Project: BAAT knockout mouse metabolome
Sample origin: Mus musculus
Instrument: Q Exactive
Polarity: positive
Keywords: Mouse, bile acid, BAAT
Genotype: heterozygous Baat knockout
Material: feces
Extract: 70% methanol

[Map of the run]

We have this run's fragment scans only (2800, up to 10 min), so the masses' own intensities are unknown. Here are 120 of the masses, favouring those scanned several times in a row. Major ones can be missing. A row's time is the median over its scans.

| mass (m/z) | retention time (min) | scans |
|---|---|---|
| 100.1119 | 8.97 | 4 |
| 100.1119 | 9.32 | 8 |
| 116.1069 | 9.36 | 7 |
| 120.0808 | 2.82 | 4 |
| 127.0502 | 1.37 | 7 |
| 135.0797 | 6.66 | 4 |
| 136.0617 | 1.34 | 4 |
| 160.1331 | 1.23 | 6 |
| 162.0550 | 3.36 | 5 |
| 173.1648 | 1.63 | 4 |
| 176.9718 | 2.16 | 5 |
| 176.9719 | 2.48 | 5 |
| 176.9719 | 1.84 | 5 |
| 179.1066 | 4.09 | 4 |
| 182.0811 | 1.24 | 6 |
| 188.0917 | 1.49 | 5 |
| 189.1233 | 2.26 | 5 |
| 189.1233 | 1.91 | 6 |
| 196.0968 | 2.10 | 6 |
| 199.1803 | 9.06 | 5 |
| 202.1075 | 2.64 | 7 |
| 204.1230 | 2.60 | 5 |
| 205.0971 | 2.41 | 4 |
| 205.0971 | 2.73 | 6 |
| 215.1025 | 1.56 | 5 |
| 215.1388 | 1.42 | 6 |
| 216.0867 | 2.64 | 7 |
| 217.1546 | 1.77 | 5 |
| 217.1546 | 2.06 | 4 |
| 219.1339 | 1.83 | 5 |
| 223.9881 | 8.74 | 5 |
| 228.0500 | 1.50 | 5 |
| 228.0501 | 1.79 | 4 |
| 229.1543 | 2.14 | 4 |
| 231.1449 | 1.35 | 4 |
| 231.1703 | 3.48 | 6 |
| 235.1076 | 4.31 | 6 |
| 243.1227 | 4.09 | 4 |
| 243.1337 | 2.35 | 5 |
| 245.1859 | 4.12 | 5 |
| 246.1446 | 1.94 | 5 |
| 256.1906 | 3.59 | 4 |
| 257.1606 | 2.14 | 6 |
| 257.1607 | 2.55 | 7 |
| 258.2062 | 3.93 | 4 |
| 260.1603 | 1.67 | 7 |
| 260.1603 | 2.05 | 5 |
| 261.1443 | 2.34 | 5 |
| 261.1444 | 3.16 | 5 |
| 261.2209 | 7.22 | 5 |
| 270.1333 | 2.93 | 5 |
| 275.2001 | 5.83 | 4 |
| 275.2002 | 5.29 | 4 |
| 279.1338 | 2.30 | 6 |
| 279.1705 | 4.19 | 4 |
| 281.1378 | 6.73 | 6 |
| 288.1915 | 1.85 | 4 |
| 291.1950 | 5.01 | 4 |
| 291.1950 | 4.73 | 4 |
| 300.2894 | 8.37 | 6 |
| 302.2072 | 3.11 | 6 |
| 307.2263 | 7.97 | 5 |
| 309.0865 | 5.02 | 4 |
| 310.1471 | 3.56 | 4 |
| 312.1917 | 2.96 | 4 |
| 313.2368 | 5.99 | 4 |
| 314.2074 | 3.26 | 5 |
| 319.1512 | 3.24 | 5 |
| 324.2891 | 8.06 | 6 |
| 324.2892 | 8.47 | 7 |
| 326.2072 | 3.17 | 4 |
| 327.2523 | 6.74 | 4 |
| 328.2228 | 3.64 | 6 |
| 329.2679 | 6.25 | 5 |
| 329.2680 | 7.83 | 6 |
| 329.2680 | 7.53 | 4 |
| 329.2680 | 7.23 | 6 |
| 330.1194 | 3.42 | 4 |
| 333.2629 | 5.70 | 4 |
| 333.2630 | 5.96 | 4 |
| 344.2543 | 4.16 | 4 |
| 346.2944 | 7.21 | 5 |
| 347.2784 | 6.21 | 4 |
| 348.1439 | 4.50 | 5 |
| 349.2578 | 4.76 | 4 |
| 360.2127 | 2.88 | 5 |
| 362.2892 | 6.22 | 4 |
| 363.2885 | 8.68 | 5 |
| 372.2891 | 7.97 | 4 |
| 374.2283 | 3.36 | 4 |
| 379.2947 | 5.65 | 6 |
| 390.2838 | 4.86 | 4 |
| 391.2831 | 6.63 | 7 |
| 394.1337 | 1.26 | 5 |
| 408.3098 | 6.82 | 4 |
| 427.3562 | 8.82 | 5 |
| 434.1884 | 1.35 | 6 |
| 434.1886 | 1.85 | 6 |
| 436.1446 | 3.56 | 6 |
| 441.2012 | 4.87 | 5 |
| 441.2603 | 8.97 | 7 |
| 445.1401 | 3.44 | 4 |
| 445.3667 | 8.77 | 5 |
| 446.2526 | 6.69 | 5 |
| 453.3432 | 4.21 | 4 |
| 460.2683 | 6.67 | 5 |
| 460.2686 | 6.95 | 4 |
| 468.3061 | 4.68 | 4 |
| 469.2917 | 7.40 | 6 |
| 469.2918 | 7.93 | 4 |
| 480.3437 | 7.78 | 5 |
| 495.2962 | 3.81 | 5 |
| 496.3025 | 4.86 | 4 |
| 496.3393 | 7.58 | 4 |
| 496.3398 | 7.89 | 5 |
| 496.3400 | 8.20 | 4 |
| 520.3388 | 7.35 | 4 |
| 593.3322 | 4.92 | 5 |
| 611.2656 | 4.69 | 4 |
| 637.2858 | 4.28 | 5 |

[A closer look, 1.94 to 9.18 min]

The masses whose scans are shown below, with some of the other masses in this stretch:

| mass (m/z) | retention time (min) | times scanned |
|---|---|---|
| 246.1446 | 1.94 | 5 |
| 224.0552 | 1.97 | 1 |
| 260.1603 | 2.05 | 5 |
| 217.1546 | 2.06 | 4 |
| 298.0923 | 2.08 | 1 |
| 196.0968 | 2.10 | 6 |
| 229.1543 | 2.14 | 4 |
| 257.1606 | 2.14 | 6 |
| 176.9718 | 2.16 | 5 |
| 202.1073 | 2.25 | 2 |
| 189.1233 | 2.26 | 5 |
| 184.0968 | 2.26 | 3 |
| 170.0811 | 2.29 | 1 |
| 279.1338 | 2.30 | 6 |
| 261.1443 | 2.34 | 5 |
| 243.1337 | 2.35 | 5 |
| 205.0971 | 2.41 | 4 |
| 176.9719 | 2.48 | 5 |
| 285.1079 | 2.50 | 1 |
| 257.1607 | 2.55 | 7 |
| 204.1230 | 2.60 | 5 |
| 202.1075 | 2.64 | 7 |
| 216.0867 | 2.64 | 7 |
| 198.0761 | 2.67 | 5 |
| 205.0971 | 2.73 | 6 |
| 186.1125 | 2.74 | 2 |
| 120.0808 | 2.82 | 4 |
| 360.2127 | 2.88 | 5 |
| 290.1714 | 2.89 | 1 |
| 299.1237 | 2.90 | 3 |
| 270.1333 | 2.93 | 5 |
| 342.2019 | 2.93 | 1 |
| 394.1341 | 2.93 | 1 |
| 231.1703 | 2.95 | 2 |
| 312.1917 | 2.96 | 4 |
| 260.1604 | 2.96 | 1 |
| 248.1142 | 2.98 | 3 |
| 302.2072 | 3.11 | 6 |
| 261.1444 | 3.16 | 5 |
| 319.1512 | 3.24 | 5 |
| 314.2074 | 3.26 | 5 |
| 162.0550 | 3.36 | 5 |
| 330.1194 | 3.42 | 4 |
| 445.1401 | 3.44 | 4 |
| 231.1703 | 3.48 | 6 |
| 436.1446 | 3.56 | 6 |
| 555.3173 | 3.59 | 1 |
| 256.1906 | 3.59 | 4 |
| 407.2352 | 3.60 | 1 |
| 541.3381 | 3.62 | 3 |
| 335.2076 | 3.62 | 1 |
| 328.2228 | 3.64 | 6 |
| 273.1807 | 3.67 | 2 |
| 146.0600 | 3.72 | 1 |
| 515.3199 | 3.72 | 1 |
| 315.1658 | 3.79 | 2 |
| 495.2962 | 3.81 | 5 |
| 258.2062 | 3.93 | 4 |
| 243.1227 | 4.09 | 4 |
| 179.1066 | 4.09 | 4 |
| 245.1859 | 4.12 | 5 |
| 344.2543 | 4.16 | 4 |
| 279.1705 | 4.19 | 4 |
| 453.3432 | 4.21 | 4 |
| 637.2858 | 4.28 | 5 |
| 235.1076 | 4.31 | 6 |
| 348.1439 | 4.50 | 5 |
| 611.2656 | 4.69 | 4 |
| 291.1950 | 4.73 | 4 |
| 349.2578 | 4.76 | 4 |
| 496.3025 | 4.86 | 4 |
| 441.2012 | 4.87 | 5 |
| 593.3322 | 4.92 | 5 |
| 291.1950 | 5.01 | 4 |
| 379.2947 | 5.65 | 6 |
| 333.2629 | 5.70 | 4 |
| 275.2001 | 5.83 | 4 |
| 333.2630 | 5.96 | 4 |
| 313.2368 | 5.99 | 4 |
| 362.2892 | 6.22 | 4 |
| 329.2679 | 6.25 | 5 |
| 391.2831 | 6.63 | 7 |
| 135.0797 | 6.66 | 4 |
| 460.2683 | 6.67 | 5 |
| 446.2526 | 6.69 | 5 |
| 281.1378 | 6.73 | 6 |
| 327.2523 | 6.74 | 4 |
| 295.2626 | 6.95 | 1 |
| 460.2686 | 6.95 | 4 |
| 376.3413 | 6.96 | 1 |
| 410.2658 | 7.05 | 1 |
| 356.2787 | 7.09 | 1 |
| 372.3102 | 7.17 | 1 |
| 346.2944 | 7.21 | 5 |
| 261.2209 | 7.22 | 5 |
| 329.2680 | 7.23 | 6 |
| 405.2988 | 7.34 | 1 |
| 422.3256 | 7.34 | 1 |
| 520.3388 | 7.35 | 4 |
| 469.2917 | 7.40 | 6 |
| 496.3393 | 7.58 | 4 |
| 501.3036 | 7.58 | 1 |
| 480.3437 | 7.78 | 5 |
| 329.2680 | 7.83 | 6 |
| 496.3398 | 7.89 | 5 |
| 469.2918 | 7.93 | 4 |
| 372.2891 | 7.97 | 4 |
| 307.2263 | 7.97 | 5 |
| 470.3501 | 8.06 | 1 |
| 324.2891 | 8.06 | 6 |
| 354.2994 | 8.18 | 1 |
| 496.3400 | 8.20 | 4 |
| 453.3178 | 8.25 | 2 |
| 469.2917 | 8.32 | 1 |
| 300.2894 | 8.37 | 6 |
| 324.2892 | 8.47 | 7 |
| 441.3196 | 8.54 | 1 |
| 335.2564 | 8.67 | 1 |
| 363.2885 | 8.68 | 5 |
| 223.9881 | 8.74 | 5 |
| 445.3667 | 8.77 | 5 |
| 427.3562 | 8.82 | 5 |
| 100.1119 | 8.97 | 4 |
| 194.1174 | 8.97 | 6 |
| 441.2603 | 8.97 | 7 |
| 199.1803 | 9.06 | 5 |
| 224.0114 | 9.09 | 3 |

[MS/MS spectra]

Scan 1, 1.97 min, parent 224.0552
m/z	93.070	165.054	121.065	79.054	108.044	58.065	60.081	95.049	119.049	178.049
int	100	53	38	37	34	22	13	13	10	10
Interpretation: Tentative composition C10H10NO5+. Another ion of the same compound would help confirm this.
Peaks: 178.049 C9H8NO3+ (CH2O2 lost); 165.054 C9H9O3+ (CHNO2 lost); 121.065 C8H9O+ (C2HNO4 lost); 119.049 C8H7O+ (C2H3NO4 lost); 108.044 C6H6NO+ (C4H4O4 lost); 95.049 C6H7O+ (C4H3NO4 lost); 93.070 C7H9+ (C3HNO5 lost); 79.054 C6H7+ (C4H3NO5 lost)

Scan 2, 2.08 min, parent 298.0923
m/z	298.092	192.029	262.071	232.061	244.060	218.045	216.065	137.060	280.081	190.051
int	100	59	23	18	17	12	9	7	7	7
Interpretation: Likely formula C13H15NO7 ([M+H]+, ion C13H16NO7+).
Peaks: 298.092 C13H16NO7+ precursor; 280.081 C13H14NO6+ (H2O lost); 262.071 C13H12NO5+ (2 H2O lost); 244.060 C13H10NO4+ (3 H2O lost); 232.061 C12H10NO4+; 218.045 C11H8NO4+; 216.065 C12H10NO3+; 192.029 C9H6NO4+ (C4H10O3 lost); 137.060 C8H9O2+ (C5H7NO5 lost)

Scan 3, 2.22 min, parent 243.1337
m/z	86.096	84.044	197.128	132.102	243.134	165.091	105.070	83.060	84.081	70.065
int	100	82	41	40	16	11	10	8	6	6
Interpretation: Ion formula C11H19N2O4+; adduct and structure open.
Peaks: 243.134 C11H19N2O4+ precursor; 197.128 C10H17N2O2+ (CH2O2 lost); 165.091 C10H13O2+ (CH6N2O2 lost); 132.102 C6H14NO2+ (C5H5NO2 lost); 105.070 C8H9+ (C3H10N2O4 lost); 86.096 C5H12N+ (C6H7NO4 lost); 84.081 C5H10N+ (C6H9NO4 lost); 84.044 C4H6NO+ (C7H13NO3 lost); 83.060 C4H7N2+ (C7H12O4 lost); 70.065 C4H8N+ (C7H11NO4 lost)

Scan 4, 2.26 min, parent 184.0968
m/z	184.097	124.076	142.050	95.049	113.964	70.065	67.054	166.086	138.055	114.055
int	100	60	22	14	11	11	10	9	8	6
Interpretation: Ion formula C9H14NO3+; adduct and structure open.
Peaks: 184.097 C9H14NO3+ precursor; 166.086 C9H12NO2+ (H2O lost); 142.050 C6H8NO3+ (C3H6 lost); 138.055 C7H8NO2+ (C2H6O lost); 124.076 C7H10NO+ (C2H4O2 lost); 114.055 C5H8NO2+ (C4H6O lost); 95.049 C6H7O+ (C3H7NO2 lost); 70.065 C4H8N+ (C5H6O3 lost); 67.054 C5H7+ (C4H7NO3 lost)

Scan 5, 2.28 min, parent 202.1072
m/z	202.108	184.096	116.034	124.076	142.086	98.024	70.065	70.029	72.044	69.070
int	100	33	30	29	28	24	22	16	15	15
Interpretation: Ion formula C9H16NO4+; adduct and structure open.
Peaks: 202.108 C9H16NO4+ precursor; 184.096 C9H14NO3+ (H2O lost); 142.086 C7H12NO2+ (C2H4O2 lost); 124.076 C7H10NO+ (C2H6O3 lost); 116.034 C4H6NO3+ (C5H10O lost); 98.024 C4H4NO2+ (C5H12O2 lost); 72.044 C3H6NO+ (C6H10O3 lost); 70.065 C4H8N+ (C5H8O4 lost); 70.029 C3H4NO+ (C6H12O3 lost); 69.070 C5H9+ (C4H7NO4 lost)

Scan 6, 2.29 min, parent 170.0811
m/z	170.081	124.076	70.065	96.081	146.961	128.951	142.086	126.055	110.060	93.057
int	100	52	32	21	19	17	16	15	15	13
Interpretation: Ion formula C8H12NO3+; adduct and structure open. May be an in-source fragment.
Peaks: 170.081 C8H12NO3+ precursor; 142.086 C7H12NO2+ (CO lost); 126.055 C6H8NO2+ (C2H4O lost); 124.076 C7H10NO+ (CH2O2 lost); 110.060 C6H8NO+ (C2H4O2 lost); 96.081 C6H10N+ (C2H2O3 lost); 93.057 C6H7N+•; 70.065 C4H8N+ (C4H4O3 lost)

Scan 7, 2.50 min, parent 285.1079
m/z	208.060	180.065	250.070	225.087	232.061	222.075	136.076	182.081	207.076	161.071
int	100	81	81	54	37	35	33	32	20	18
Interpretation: Ion formula C12H17N2O6+; adduct and structure open.
Peaks: 250.070 C12H12NO5+ (H2O + NH3 lost); 232.061 C12H10NO4+ (2 H2O + NH3 lost); 225.087 C10H13N2O4+ (C2H4O2 lost); 222.075 C11H12NO4+ (CH5NO2 lost); 208.060 C10H10NO4+ (C2H7NO2 lost); 207.076 C10H11N2O3+ (C2H6O3 lost); 182.081 C9H12NO3+ (C3H5NO3 lost); 180.065 C9H10NO3+ (C3H7NO3 lost); 161.071 C9H9N2O+ (C3H8O5 lost); 136.076 C8H10NO+ (C4H7NO5 lost)

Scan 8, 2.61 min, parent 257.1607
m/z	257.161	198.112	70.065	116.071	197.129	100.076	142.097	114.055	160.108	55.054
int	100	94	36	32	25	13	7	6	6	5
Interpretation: Likely formula C11H20N4O3 ([M+H]+, ion C11H21N4O3+).
Structure candidates for C11H20N4O3 [M+H]+, most likely first: N=C(N)NCCCCC(=O)N1CCCC1C(=O)O (in silico): 0.20; not listed: 0.80
Peaks: 257.161 C11H21N4O3+ precursor; 198.112 C10H16NO3+ (CH5N3 lost); 197.129 C10H17N2O2+ (CH4N2O lost); 160.108 C6H14N3O2+ (C5H7NO lost); 142.097 C6H12N3O+ (C5H9NO2 lost); 116.071 C5H10NO2+ (C6H11N3O lost); 114.055 C5H8NO2+ (C6H13N3O lost); 100.076 C5H10NO+ (C6H11N3O2 lost); 70.065 C4H8N+ (C7H13N3O3 lost); 55.054 C4H7+

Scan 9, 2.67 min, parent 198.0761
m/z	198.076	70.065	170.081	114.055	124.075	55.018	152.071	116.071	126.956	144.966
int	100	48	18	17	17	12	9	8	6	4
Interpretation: Ion formula C9H12NO4+; adduct and structure open.
Peaks: 198.076 C9H12NO4+ precursor; 170.081 C8H12NO3+ (CO lost); 152.071 C8H10NO2+ (CH2O2 lost); 124.075 C7H10NO+ (C2H2O3 lost); 116.071 C5H10NO2+ (C4H2O2 lost); 114.055 C5H8NO2+ (C4H4O2 lost); 70.065 C4H8N+ (C5H4O4 lost); 55.018 C3H3O+ (C6H9NO3 lost)

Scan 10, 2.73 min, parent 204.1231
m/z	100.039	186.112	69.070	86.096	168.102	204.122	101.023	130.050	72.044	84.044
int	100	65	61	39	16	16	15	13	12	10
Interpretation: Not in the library, but it fragments like 2-(3-carboxypropanoylamino)-3-methylpentanoic acid (CCC(C)C(NC(=O)CCC(=O)O)C(=O)O) offset by -27.9949 = -CO. 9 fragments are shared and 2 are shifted. Likely C9H17NO4, observed as [M+H]+. The scaffold is a hypothesis.
Peaks: 204.122 C9H18NO4+ precursor; 186.112 C9H16NO3+ (H2O lost); 168.102 C9H14NO2+ (2 H2O lost); 101.023 C4H5O3+ (C5H13NO lost); 100.039 C4H6NO2+ (C5H12O2 lost); 86.096 C5H12N+ (C4H6O4 lost); 84.044 C4H6NO+ (C5H12O3 lost); 72.044 C3H6NO+ (C6H12O3 lost); 69.070 C5H9+ (C4H9NO4 lost)

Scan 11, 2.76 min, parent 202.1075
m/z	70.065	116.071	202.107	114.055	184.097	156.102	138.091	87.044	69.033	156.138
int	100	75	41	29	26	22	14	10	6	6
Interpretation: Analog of 3-hydroxybutyroyl 2-aminopentanoic acid (CCCC(NC(=O)CC(C)O)C(=O)O); mass difference -2.0157, -H2. (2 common, 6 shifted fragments) Likely C9H15NO4, observed as [M+H]+. Most simply two fewer hydrogens (one more ring or double bond), position undetermined. Treat the relationship as a lead only.
Peaks: 202.107 C9H16NO4+ precursor; 184.097 C9H14NO3+ (H2O lost); 156.102 C8H14NO2+ (CH2O2 lost); 138.091 C8H12NO+ (CH2O2 + H2O lost); 116.071 C5H10NO2+ (C4H6O2 lost); 114.055 C5H8NO2+ (C4H8O2 lost); 87.044 C4H7O2+ (C5H9NO2 lost); 70.065 C4H8N+ (C5H8O4 lost); 69.033 C4H5O+ (C5H11NO3 lost)

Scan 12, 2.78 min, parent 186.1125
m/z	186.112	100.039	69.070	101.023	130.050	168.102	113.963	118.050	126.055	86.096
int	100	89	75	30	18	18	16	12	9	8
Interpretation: Ion formula C9H16NO3+; adduct and structure open.
Peaks: 186.112 C9H16NO3+ precursor; 168.102 C9H14NO2+ (H2O lost); 130.050 C5H8NO3+ (C4H8 lost); 126.055 C6H8NO2+ (C3H8O lost); 118.050 C4H8NO3+ (C5H8 lost); 101.023 C4H5O3+ (C5H11N lost); 100.039 C4H6NO2+ (C5H10O lost); 86.096 C5H12N+ (C4H4O3 lost); 69.070 C5H9+ (C4H7NO3 lost)

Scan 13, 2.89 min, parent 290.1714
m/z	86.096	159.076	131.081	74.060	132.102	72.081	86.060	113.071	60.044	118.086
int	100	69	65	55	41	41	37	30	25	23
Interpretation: Likely formula C12H23N3O5 ([M+H]+, ion C12H24N3O5+).
Structure candidates for C12H23N3O5 [M+H]+, most likely first: Gly-Thr-Leu, CC(C)CC(NC(=O)C(NC(=O)CN)C(C)O)C(=O)O: 0.15; Gly-Thr-Ile, CCC(C)C(NC(=O)C(NC(=O)CN)C(C)O)C(=O)O: 0.03; not listed: 0.82
Peaks: 159.076 C6H11N2O3+ (C6H13NO2 lost); 132.102 C6H14NO2+ (C6H10N2O3 lost); 131.081 C5H11N2O2+ (C7H13NO3 lost); 118.086 C5H12NO2+ (C7H12N2O3 lost); 113.071 C5H9N2O+ (C7H15NO4 lost); 86.096 C5H12N+; 86.060 C4H8NO+; 74.060 C3H8NO+; 72.081 C4H10N+; 60.044 C2H6NO+

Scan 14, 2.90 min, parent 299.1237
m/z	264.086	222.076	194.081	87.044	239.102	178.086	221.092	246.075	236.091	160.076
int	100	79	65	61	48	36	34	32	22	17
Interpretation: Ion formula C13H19N2O6+; adduct and structure open.
Peaks: 264.086 C13H14NO5+ (H2O + NH3 lost); 246.075 C13H12NO4+ (2 H2O + NH3 lost); 239.102 C11H15N2O4+ (C2H4O2 lost); 236.091 C12H14NO4+ (CH5NO2 lost); 222.076 C11H12NO4+ (C2H7NO2 lost); 221.092 C11H13N2O3+ (C2H6O3 lost); 194.081 C10H12NO3+ (C3H7NO3 lost); 178.086 C10H12NO2+ (C3H7NO4 lost); 160.076 C10H10NO+ (C3H9NO5 lost); 87.044 C4H7O2+

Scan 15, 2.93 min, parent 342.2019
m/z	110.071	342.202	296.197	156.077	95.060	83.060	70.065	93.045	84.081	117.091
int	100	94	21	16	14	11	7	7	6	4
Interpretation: Level 3: related to the [M+H]+ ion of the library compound, CCCCCCCCCC(=O)N=C(Cc1c[nH]cn1)C(=O)O, with +H2O2 (+34.0055 Da). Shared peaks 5, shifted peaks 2. Likely C16H27N3O5, observed as [M+H]+. Most simply two hydroxyls across a double bond, position undetermined. The link is tentative.
Peaks: 342.202 C16H28N3O5+ precursor; 296.197 C15H26N3O3+ (CH2O2 lost); 156.077 C6H10N3O2+ (C10H18O3 lost); 110.071 C5H8N3+; 95.060 C5H7N2+; 93.045 C5H5N2+; 83.060 C4H7N2+

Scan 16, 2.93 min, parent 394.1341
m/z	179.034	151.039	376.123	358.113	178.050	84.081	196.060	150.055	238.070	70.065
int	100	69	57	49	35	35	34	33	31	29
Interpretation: Ion formula C15H24NO11+; adduct and structure open.
Peaks: 376.123 C15H22NO10+ (H2O lost); 358.113 C15H20NO9+ (2 H2O lost); 196.060 C9H10NO4+ (C6H14O7 lost); 179.034 C9H7O4+; 178.050 C9H8NO3+; 151.039 C8H7O3+; 150.055 C8H8NO2+; 84.081 C5H10N+; 70.065 C4H8N+

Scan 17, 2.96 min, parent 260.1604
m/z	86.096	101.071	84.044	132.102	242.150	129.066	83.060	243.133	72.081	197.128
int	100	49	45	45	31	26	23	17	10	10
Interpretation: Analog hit: gamma-Glutamylleucine | CC(C)CC(NC(=O)CCC(N)C(=O)O)C(=O)O | [M+H]+ | delta -0.9840 | +HN -O. 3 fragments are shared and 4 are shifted. Likely C11H21N3O4, observed as [M+H]+. The link is tentative.
Peaks: 243.133 C11H19N2O4+ (NH3 lost); 242.150 C11H20N3O3+ (H2O lost); 197.128 C10H17N2O2+ (CH5NO2 lost); 132.102 C6H14NO2+ (C5H8N2O2 lost); 129.066 C5H9N2O2+ (C6H13NO2 lost); 101.071 C4H9N2O+ (C7H13NO3 lost); 86.096 C5H12N+ (C6H10N2O4 lost); 84.044 C4H6NO+ (C7H16N2O3 lost); 83.060 C4H7N2+ (C7H15NO4 lost)

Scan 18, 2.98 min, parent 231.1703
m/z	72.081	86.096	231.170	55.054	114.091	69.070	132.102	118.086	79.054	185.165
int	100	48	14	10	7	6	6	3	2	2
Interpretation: Likely formula C11H22N2O3 ([M+H]+, ion C11H23N2O3+).
Structure candidates for C11H22N2O3 [M+H]+, most likely first: Valylleucine, CC(C)CC(NC(=O)C(N)C(C)C)C(=O)O: 0.15; ValylIsoleucine, CCC(C)C(NC(=O)C(N)C(C)C)C(=O)O: 0.09; not listed: 0.76
Peaks: 231.170 C11H23N2O3+ precursor; 132.102 C6H14NO2+ (C5H9NO lost); 114.091 C6H12NO+ (C5H11NO2 lost); 86.096 C5H12N+ (C6H11NO3 lost); 72.081 C4H10N+ (C7H13NO3 lost); 69.070 C5H9+ (C6H14N2O3 lost); 55.054 C4H7+ (C7H16N2O3 lost)

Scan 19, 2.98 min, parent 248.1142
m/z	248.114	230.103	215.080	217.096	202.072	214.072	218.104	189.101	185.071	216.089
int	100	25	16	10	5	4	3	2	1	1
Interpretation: Likely formula C11H13N5O2 ([M+H]+, ion C11H14N5O2+).
Structure candidates for C11H13N5O2 [M+H]+, most likely first: CC(CO)c1cn2c3nc[nH]c3c(=O)n(C)c2n1 (in silico): 0.17; not listed: 0.83
Peaks: 248.114 C11H14N5O2+ precursor; 230.103 C11H12N5O+ (H2O lost); 218.104 C10H12N5O+ (CH2O lost); 217.096 C10H11N5O+•; 215.080 C10H9N5O+•; 214.072 C10H8N5O+; 202.072 C9H8N5O+ (C2H6O lost)

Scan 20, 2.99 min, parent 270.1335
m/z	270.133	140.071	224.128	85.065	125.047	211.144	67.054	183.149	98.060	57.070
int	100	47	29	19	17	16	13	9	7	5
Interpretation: Likely formula C13H19NO5 ([M+H]+, ion C13H20NO5+).
Peaks: 270.133 C13H20NO5+ precursor; 224.128 C12H18NO3+ (CH2O2 lost); 140.071 C7H10NO2+ (C6H10O3 lost); 125.047 C6H7NO2+•; 98.060 C5H8NO+ (C8H12O4 lost); 85.065 C5H9O+ (C8H11NO4 lost); 67.054 C5H7+; 57.070 C4H9+

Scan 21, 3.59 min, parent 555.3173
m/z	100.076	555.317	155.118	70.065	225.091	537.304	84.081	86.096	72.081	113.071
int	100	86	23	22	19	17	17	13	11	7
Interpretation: Candidate ion formulas, none certain: C30H43N4O6+ 0.67. The first would be C30H42N4O6 as [M+H]+. Under C30H43N4O6+: assigned ions: 225.091 C15H13O2+, 155.118 C8H15N2O+, 113.071 C5H9N2O+, 100.076 C5H10NO+, 86.096 C5H12N+, 84.081 C5H10N+, 72.081 C4H10N+, 70.065 C4H8N+. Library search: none.

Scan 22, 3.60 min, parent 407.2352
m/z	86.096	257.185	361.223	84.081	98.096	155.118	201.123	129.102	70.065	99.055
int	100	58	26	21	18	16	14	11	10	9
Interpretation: Fragments with one fitting formula: 155.118 C8H15N2O+, 129.102 C6H13N2O+, 99.055 C4H7N2O+, 98.096 C6H12N+, 86.096 C5H12N+, 84.081 C5H10N+, 70.065 C4H8N+. Often a marker: 86.096 (leucine or isoleucine immonium), 84.081 (lysine or pipecolate immonium); isomers are possible. Candidate ion formulas, none certain: C22H35N2O3S+ 0.24. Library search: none.

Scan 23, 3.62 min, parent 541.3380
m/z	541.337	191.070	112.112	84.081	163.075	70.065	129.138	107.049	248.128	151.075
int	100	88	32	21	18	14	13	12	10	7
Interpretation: Likely formula C30H44N4O5 ([M+H]+, ion C30H45N4O5+).
Peaks: 541.337 C30H45N4O5+ precursor; 248.128 C14H18NO3+; 191.070 C11H11O3+; 163.075 C10H11O2+; 151.075 C9H11O2+; 129.138 C7H17N2+; 112.112 C7H14N+; 107.049 C7H7O+; 84.081 C5H10N+; 70.065 C4H8N+

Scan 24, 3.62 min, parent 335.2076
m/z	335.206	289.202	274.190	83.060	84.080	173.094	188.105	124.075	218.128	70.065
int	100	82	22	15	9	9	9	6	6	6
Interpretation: Losses from the precursor: CH2O2 to 289.202. Candidate ion formulas, none certain: C17H27N4O3+ 0.78. The first would be C17H26N4O3 as [M+H]+. Under C17H27N4O3+: assigned ions: 289.202 C16H25N4O+, 274.190 C16H24N3O+, 218.128 C12H16N3O+, 124.075 C7H10NO+, 84.080 C5H10N+, 83.060 C4H7N2+, 70.065 C4H8N+. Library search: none.

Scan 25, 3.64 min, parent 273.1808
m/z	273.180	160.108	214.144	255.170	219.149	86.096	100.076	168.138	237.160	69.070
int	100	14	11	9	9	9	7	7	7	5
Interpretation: Tentative composition C13H25N2O4+.
Peaks: 273.180 C13H25N2O4+ precursor; 255.170 C13H23N2O3+ (H2O lost); 237.160 C13H21N2O2+ (2 H2O lost); 219.149 C13H19N2O+ (3 H2O lost); 214.144 C11H20NO3+ (C2H5NO lost); 168.138 C10H18NO+ (C3H7NO3 lost); 100.076 C5H10NO+ (C8H15NO3 lost); 86.096 C5H12N+ (C8H13NO4 lost); 69.070 C5H9+

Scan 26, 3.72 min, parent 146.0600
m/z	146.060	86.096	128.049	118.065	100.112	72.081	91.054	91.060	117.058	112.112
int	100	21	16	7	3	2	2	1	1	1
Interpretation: Ion formula C9H8NO+; adduct and structure open.

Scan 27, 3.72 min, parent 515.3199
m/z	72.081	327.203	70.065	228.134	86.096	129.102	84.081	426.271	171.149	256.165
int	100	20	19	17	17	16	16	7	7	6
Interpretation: Likely formula C23H42N6O7 ([M+H]+, ion C23H43N6O7+).
Structure candidates for C23H42N6O7 [M+H]+, most likely first: CC(NC(=O)C(NC(=O)C(C)NC(=O)CNC(=O)C(NC(=O)C(N)C(C)C)C(C)C)C(C)C)C(=O)O (in silico): 0.13; not listed: 0.87
Peaks: 426.271 C20H36N5O5+ (C3H7NO2 lost); 327.203 C15H27N4O4+ (C8H16N2O3 lost); 256.165 C12H22N3O3+; 228.134 C10H18N3O3+; 171.149 C9H19N2O+; 129.102 C6H13N2O+; 86.096 C5H12N+; 84.081 C5H10N+; 72.081 C4H10N+; 70.065 C4H8N+

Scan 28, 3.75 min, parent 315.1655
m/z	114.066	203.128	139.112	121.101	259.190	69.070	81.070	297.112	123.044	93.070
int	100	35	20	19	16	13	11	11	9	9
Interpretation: Tentative composition C13H23N4O5+. This spectrum alone may not be enough to confirm it.
Peaks: 203.128 C10H19O4+ (C3H4N4O lost); 139.112 C9H15O+ (C4H8N4O4 lost); 123.044 C7H7O2+ (C6H16N4O3 lost); 121.101 C9H13+ (C4H10N4O5 lost); 114.066 C4H8N3O+; 93.070 C7H9+; 81.070 C6H9+; 69.070 C5H9+

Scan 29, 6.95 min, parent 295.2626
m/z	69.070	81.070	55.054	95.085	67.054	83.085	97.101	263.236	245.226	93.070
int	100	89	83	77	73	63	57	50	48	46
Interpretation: Tentatively the lipid FA 18:1;O methyl ester (C19H36O3, [M+H-H2O]+).
Peaks: 263.236 C18H31O+ (CH4O lost); 245.226 C18H29+; 97.101 C7H13+ (C12H22O2 lost); 95.085 C7H11+; 93.070 C7H9+; 83.085 C6H11+; 81.070 C6H9+; 69.070 C5H9+; 67.054 C5H7+; 55.054 C4H7+

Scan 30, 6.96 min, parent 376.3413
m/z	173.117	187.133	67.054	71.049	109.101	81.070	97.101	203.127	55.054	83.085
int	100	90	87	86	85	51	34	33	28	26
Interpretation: Tentative composition C21H46NO4+. This spectrum alone may not be enough to confirm it.
Peaks: 203.127 C10H19O4+; 187.133 C10H19O3+; 173.117 C9H17O3+; 109.101 C8H13+; 97.101 C7H13+; 83.085 C6H11+; 81.070 C6H9+; 71.049 C4H7O+; 67.054 C5H7+; 55.054 C4H7+

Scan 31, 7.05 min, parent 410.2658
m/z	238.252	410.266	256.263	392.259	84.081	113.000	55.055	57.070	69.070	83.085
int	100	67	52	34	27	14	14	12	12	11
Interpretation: Likely the lipid LPE O-14:1 (C19H40NO6P, [M+H]+).
Peaks: 410.266 C19H41NO6P+ precursor; 256.263 C16H34NO+ (C3H7O5P lost); 238.252 C16H32N+ (C3H9O6P lost); 113.000 CH6O4P+; 84.081 C5H10N+; 83.085 C6H11+; 69.070 C5H9+; 57.070 C4H9+; 55.055 C4H7+

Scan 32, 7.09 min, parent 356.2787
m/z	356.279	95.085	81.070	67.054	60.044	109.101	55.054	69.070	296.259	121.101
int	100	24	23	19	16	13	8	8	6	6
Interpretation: Likely formula C20H37NO4 ([M+H]+, ion C20H38NO4+).
Peaks: 356.279 C20H38NO4+ precursor; 296.259 C18H34NO2+ (C2H4O2 lost); 121.101 C9H13+; 109.101 C8H13+; 95.085 C7H11+; 81.070 C6H9+; 69.070 C5H9+; 67.054 C5H7+; 60.044 C2H6NO+; 55.054 C4H7+

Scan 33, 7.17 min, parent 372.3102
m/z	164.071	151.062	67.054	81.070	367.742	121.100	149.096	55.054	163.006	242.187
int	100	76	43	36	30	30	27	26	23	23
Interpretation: Tentative composition C21H42NO4+.

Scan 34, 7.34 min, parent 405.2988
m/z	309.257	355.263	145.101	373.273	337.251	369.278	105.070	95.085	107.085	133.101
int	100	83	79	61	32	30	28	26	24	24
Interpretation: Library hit: methyl (3alpha)-3-hydroxy-12-oxocholan-24-oate; C25H40O4; [M+H]+; C12(C)C(=O)CC3C(CCC4CC(O)CCC43C)C1CCC2C(C)CCC(=O)OC.
Peaks: 373.273 C24H37O3+ (CH4O lost); 369.278 C25H37O2+ (2 H2O lost); 355.263 C24H35O2+; 337.251 C24H33O+; 309.257 C23H33+; 145.101 C11H13+; 133.101 C10H13+; 107.085 C8H11+; 105.070 C8H9+; 95.085 C7H11+

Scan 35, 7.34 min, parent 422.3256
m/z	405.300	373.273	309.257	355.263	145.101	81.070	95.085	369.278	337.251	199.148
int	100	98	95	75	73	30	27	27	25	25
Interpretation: Appears at about the same time as scan 34, and the two masses fit one molecule, C25H40O4, as [M+H]+ there and [M+NH4]+ here. [M+NH4]+ of C25H40O4; probably methyl (3alpha)-3-hydroxy-12-oxocholan-24-oate, COC(=O)CCC(C)C1CCC2C3CCC4CC(O)CCC4(C)C3CC(=O)C12C or a near isomer. Likely class: Steroids and steroid derivatives.
Structure candidates for C25H40O4 [M+NH4]+, most likely first: methyl (3alpha)-3-hydroxy-12-oxocholan-24-oate, COC(=O)CCC(C)C1CCC2C3CCC4CC(O)CCC4(C)C3CC(=O)C12C: 0.34; COC1CCC2(C)C(CCC3C2CC(=O)C2(C)C(C(C)CCC(=O)O)CCC32)C1: 0.09; COC(=O)CCC(C)C1CCC2C3CCC4CCCCC4(C)C3C(O)C(=O)C12C: 0.03; not listed: 0.54
Peaks: 405.300 C25H41O4+ (NH3 lost); 373.273 C24H37O3+; 369.278 C25H37O2+ (2 H2O + NH3 lost); 355.263 C24H35O2+; 337.251 C24H33O+; 309.257 C23H33+; 199.148 C15H19+; 145.101 C11H13+; 95.085 C7H11+; 81.070 C6H9+

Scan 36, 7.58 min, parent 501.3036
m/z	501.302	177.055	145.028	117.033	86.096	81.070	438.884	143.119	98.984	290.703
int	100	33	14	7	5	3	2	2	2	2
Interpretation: Fragments with one fitting formula: 86.096 C5H12N+, 81.070 C6H9+. No formula scored well. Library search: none.

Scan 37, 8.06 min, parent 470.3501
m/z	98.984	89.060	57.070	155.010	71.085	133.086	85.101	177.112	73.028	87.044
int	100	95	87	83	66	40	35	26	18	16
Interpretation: Fragments with one fitting formula: 133.086 C6H13O3+, 89.060 C4H9O2+, 87.044 C4H7O2+, 85.101 C6H13+, 73.028 C3H5O2+, 71.085 C5H11+, 57.070 C4H9+. Often a marker: 133.086 (polyethylene glycol unit), 89.060 (polyethylene glycol unit); isomers are possible. No formula scored well. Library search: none.

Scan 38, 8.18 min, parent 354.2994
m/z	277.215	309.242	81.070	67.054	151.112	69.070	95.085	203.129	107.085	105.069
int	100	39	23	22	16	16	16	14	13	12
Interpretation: Likely formula C21H36O3 ([M+NH4]+, ion C21H40NO3+).
Structure candidates for C21H36O3 [M+NH4]+, most likely first: CCCCCc1ccc(CCCCCCCCCCCC(=O)O)o1 (in silico): 0.07; propan-2-yl 9-(5-pentylfuran-2-yl)nonanoate, CCCCCc1ccc(CCCCCCCCC(=O)OC(C)C)o1: 0.07; not listed: 0.86
Peaks: 309.242 C19H33O3+ (C2H7N lost); 277.215 C18H29O2+; 151.112 C10H15O+; 107.085 C8H11+; 105.069 C8H9+; 95.085 C7H11+; 81.070 C6H9+; 69.070 C5H9+; 67.054 C5H7+

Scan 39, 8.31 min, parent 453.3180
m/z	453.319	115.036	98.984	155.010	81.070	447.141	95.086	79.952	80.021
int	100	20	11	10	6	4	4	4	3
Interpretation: [M+Na]+ of C24H46O6; a weak lead is Sorbitan stearate, CCCCCCCCCCCCCCCCCC(=O)OCC(O)C1OCC(O)C1O or something close to it. This scan alone may not settle the call.
Peaks: 453.319 C24H46NaO6+ precursor; 115.036 C3H8NaO3+; 95.086 C7H11+; 81.070 C6H9+

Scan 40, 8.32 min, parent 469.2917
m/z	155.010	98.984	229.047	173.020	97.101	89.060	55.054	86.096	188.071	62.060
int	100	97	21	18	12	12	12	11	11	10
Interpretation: Comes out with scan 39, and together they fit one molecule, C24H46O6, as [M+Na]+ there and [M+K]+ here. Going by this scan only: Fragments with one fitting formula: 97.101 C7H13+, 89.060 C4H9O2+, 86.096 C5H12N+, 62.060 C2H8NO+, 55.054 C4H7+. No formula scored well. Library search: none.

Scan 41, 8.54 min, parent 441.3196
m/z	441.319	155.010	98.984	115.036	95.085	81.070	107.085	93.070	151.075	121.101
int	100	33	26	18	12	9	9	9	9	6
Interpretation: Fragments with one fitting formula: 121.101 C9H13+, 107.085 C8H11+, 95.085 C7H11+, 93.070 C7H9+, 81.070 C6H9+. No formula scored well. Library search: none.

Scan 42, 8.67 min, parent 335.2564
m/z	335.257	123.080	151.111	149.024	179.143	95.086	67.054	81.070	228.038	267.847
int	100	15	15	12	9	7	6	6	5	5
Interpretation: Likely formula C19H36O3 ([M+Na]+, ion C19H36NaO3+). Another ion of the same compound would help confirm this.
Peaks: 335.257 C19H36NaO3+ precursor; 179.143 C12H19O+; 151.111 C10H15O+; 123.080 C8H11O+; 95.086 C7H11+; 81.070 C6H9+; 67.054 C5H7+

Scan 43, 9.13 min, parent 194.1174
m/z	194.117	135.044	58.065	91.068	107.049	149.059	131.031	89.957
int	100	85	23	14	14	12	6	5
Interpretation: Tentatively (4-carboxyphenyl)methyl-trimethylazanium, C[N+](C)(C)Cc1ccc(C(=O)O)cc1 (C11H16NO2, [M]+).
Structure candidates for C11H16NO2 [M]+, most likely first: (4-carboxyphenyl)methyl-trimethylazanium, C[N+](C)(C)Cc1ccc(C(=O)O)cc1: 0.56; (3-carboxyphenyl)methyl-trimethylazanium, C[N+](C)(C)Cc1cccc(C(=O)O)c1: 0.06; not listed: 0.38
Peaks: 194.117 C11H16NO2+ precursor; 149.059 C9H9O2+ (C2H7N lost); 135.044 C8H7O2+ (C3H9N lost); 107.049 C7H7O+ (C4H9NO lost); 58.065 C3H8N+ (C8H8O2 lost)

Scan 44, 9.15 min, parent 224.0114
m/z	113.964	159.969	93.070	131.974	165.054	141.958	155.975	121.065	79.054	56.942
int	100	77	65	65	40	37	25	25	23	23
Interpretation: Likely inorganic or metal-containing ion. This scan alone may not settle the call.

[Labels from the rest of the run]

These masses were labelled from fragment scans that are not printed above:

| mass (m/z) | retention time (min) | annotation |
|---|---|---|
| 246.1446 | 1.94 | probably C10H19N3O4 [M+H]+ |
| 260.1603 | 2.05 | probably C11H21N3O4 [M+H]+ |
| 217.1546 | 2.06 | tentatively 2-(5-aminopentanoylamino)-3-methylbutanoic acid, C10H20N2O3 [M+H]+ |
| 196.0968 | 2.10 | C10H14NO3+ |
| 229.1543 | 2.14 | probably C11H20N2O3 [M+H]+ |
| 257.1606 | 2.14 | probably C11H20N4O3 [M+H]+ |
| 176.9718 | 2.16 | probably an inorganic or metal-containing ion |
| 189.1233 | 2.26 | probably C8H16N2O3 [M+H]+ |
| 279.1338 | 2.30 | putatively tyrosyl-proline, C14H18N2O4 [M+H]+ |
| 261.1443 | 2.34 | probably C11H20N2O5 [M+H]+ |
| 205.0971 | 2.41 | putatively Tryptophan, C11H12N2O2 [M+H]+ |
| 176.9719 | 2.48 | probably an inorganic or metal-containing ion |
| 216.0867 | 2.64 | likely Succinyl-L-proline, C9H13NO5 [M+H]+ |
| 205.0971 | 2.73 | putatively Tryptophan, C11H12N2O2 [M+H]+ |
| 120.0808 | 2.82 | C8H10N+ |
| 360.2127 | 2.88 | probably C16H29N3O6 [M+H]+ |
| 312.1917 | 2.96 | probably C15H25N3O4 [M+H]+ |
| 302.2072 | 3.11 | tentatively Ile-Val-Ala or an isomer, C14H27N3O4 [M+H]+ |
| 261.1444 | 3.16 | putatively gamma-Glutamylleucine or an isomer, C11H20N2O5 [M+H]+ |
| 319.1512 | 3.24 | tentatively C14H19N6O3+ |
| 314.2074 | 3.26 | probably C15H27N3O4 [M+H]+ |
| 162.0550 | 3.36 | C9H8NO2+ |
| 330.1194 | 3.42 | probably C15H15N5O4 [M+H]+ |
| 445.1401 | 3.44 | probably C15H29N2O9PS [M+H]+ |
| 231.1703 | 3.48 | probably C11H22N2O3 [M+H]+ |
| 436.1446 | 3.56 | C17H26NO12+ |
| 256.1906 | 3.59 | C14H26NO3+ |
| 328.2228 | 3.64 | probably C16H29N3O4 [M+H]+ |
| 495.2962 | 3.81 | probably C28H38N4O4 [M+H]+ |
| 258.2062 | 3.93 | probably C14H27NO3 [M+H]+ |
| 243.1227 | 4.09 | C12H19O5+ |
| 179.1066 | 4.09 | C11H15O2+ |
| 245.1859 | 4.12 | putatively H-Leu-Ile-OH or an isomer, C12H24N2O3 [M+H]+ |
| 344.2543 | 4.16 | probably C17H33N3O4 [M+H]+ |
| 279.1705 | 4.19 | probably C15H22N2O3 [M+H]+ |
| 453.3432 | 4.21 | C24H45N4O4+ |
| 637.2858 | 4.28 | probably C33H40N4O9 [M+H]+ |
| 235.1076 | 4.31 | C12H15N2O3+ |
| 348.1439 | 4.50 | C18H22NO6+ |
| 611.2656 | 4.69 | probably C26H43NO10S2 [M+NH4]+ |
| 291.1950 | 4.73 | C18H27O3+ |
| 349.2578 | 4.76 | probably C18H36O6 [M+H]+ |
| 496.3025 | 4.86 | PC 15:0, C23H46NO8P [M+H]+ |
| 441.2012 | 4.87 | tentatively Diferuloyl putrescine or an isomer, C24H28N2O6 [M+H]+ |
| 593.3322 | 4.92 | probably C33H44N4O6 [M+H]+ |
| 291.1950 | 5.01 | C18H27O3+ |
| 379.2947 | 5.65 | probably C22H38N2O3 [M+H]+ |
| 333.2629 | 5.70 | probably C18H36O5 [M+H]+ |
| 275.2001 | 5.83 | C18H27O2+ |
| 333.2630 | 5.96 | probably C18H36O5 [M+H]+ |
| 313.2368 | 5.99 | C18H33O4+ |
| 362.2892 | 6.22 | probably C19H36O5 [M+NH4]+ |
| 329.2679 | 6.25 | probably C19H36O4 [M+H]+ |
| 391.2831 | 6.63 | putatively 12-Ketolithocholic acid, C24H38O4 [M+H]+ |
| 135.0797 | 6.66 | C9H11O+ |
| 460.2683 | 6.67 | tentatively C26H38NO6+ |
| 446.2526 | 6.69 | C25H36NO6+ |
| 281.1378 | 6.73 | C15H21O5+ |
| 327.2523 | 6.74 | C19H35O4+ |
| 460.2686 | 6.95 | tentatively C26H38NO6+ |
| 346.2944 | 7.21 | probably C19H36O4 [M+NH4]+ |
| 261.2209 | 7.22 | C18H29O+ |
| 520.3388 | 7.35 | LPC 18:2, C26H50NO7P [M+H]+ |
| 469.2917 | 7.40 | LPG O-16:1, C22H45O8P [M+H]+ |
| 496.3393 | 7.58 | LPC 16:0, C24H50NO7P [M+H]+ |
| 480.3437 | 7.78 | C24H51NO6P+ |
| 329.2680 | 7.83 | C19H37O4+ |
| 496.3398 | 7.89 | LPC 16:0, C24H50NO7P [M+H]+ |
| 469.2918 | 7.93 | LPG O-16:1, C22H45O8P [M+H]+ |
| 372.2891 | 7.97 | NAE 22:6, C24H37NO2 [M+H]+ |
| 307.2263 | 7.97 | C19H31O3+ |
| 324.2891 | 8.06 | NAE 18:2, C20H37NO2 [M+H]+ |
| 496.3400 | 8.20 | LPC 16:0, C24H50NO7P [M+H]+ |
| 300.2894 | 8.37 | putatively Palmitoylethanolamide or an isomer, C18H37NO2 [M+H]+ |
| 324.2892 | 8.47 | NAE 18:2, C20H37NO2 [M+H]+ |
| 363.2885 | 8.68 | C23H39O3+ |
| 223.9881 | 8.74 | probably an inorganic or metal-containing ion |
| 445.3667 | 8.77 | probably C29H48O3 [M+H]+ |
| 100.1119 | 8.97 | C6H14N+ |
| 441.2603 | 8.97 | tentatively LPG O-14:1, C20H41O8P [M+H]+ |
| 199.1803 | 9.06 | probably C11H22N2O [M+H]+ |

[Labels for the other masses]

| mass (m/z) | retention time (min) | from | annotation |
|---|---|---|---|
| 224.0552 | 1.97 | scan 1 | tentatively C10H10NO5+ |
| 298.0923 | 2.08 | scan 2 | probably C13H15NO7 [M+H]+ |
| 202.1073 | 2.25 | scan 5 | C9H16NO4+ |
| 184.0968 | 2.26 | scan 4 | C9H14NO3+ |
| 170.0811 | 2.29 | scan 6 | C8H12NO3+ |
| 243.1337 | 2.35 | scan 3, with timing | probably [M+H-H2O]+ of the molecule that gives 261.1443 (C11H20N2O5) |
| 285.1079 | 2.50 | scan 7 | C12H17N2O6+ |
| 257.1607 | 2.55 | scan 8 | probably C11H20N4O3 [M+H]+ |
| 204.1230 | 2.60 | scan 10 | probably C9H17NO4 [M+H]+ |
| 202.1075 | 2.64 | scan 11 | probably C9H15NO4 [M+H]+ |
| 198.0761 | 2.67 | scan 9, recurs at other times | C9H12NO4+ (perhaps background, or a peak's tail) |
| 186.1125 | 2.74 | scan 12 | C9H16NO3+ |
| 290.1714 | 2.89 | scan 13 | probably C12H23N3O5 [M+H]+ |
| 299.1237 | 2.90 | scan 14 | C13H19N2O6+ |
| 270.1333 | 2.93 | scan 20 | probably C13H19NO5 [M+H]+ |
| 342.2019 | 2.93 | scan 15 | probably C16H27N3O5 [M+H]+ |
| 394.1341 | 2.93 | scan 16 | C15H24NO11+ |
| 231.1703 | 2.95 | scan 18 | probably C11H22N2O3 [M+H]+ |
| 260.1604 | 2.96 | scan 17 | probably C11H21N3O4 [M+H]+ |
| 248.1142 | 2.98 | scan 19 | probably C11H13N5O2 [M+H]+ |
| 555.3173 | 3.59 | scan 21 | unassigned |
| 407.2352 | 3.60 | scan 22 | unassigned |
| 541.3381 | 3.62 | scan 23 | probably C30H44N4O5 [M+H]+ |
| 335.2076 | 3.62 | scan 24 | unassigned |
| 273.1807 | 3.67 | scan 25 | tentatively C13H25N2O4+ |
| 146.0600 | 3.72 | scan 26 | probably C9H8NO+ |
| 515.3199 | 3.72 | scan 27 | probably C23H42N6O7 [M+H]+ |
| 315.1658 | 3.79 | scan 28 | tentatively C13H23N4O5+ |
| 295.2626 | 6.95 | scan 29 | tentatively FA 18:1;O methyl ester, C19H36O3 [M+H-H2O]+ |
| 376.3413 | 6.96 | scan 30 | tentatively C21H46NO4+ |
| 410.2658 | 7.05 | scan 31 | likely LPE O-14:1, C19H40NO6P [M+H]+ |
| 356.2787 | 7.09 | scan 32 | probably C20H37NO4 [M+H]+ |
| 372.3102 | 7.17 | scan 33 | tentatively C21H42NO4+ |
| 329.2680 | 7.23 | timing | probably [M+H]+ of the molecule that gives 346.2944 (C19H36O4) |
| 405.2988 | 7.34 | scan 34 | putatively methyl (3alpha)-3-hydroxy-12-oxocholan-24-oate, C25H40O4 [M+H]+ |
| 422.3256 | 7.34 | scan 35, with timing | probably [M+NH4]+ of the molecule that gives 405.2988 (C25H40O4) |
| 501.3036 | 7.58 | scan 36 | unassigned |
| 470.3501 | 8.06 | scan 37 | unassigned |
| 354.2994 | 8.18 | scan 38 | probably C21H36O3 [M+NH4]+ |
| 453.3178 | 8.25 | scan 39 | tentatively Sorbitan stearate or an isomer, C24H46O6 [M+Na]+, usually a lab contaminant |
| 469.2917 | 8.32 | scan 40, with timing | probably [M+K]+ of the molecule that gives 453.3178 (tentatively Sorbitan stearate or an isomer), usually a lab contaminant |
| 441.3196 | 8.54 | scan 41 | unassigned |
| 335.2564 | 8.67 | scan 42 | probably C19H36O3 [M+Na]+ |
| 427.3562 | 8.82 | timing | probably [M+H-H2O]+ of the molecule that gives 445.3667 (C29H48O3) |
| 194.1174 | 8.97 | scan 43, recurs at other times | tentatively (4-carboxyphenyl)methyl-trimethylazanium, C11H16NO2 [M]+, usually a lab contaminant (perhaps background, or a peak's tail) |
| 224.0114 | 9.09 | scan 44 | probably an inorganic or metal-containing ion |

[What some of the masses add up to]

- At 2.34 min, 2 masses probably come from one molecule, C11H20N2O5: 261.1443 [M+H]+ and 243.1337 [M+H-H2O]+.
- At 7.21 min, 2 masses probably come from one molecule, C19H36O4: 346.2944 [M+NH4]+ and 329.2680 [M+H]+.
- At 7.34 min, 2 masses probably come from one molecule, putatively methyl (3alpha)-3-hydroxy-12-oxocholan-24-oate (C25H40O4): 405.2988 [M+H]+ and 422.3256 [M+NH4]+.
- At 8.25 min, 2 masses probably come from one molecule, tentatively Sorbitan stearate or an isomer (C24H46O6), usually a lab contaminant: 453.3178 [M+Na]+ and 469.2917 [M+K]+.
- At 8.77 min, 2 masses probably come from one molecule, C29H48O3: 445.3667 [M+H]+ and 427.3562 [M+H-H2O]+.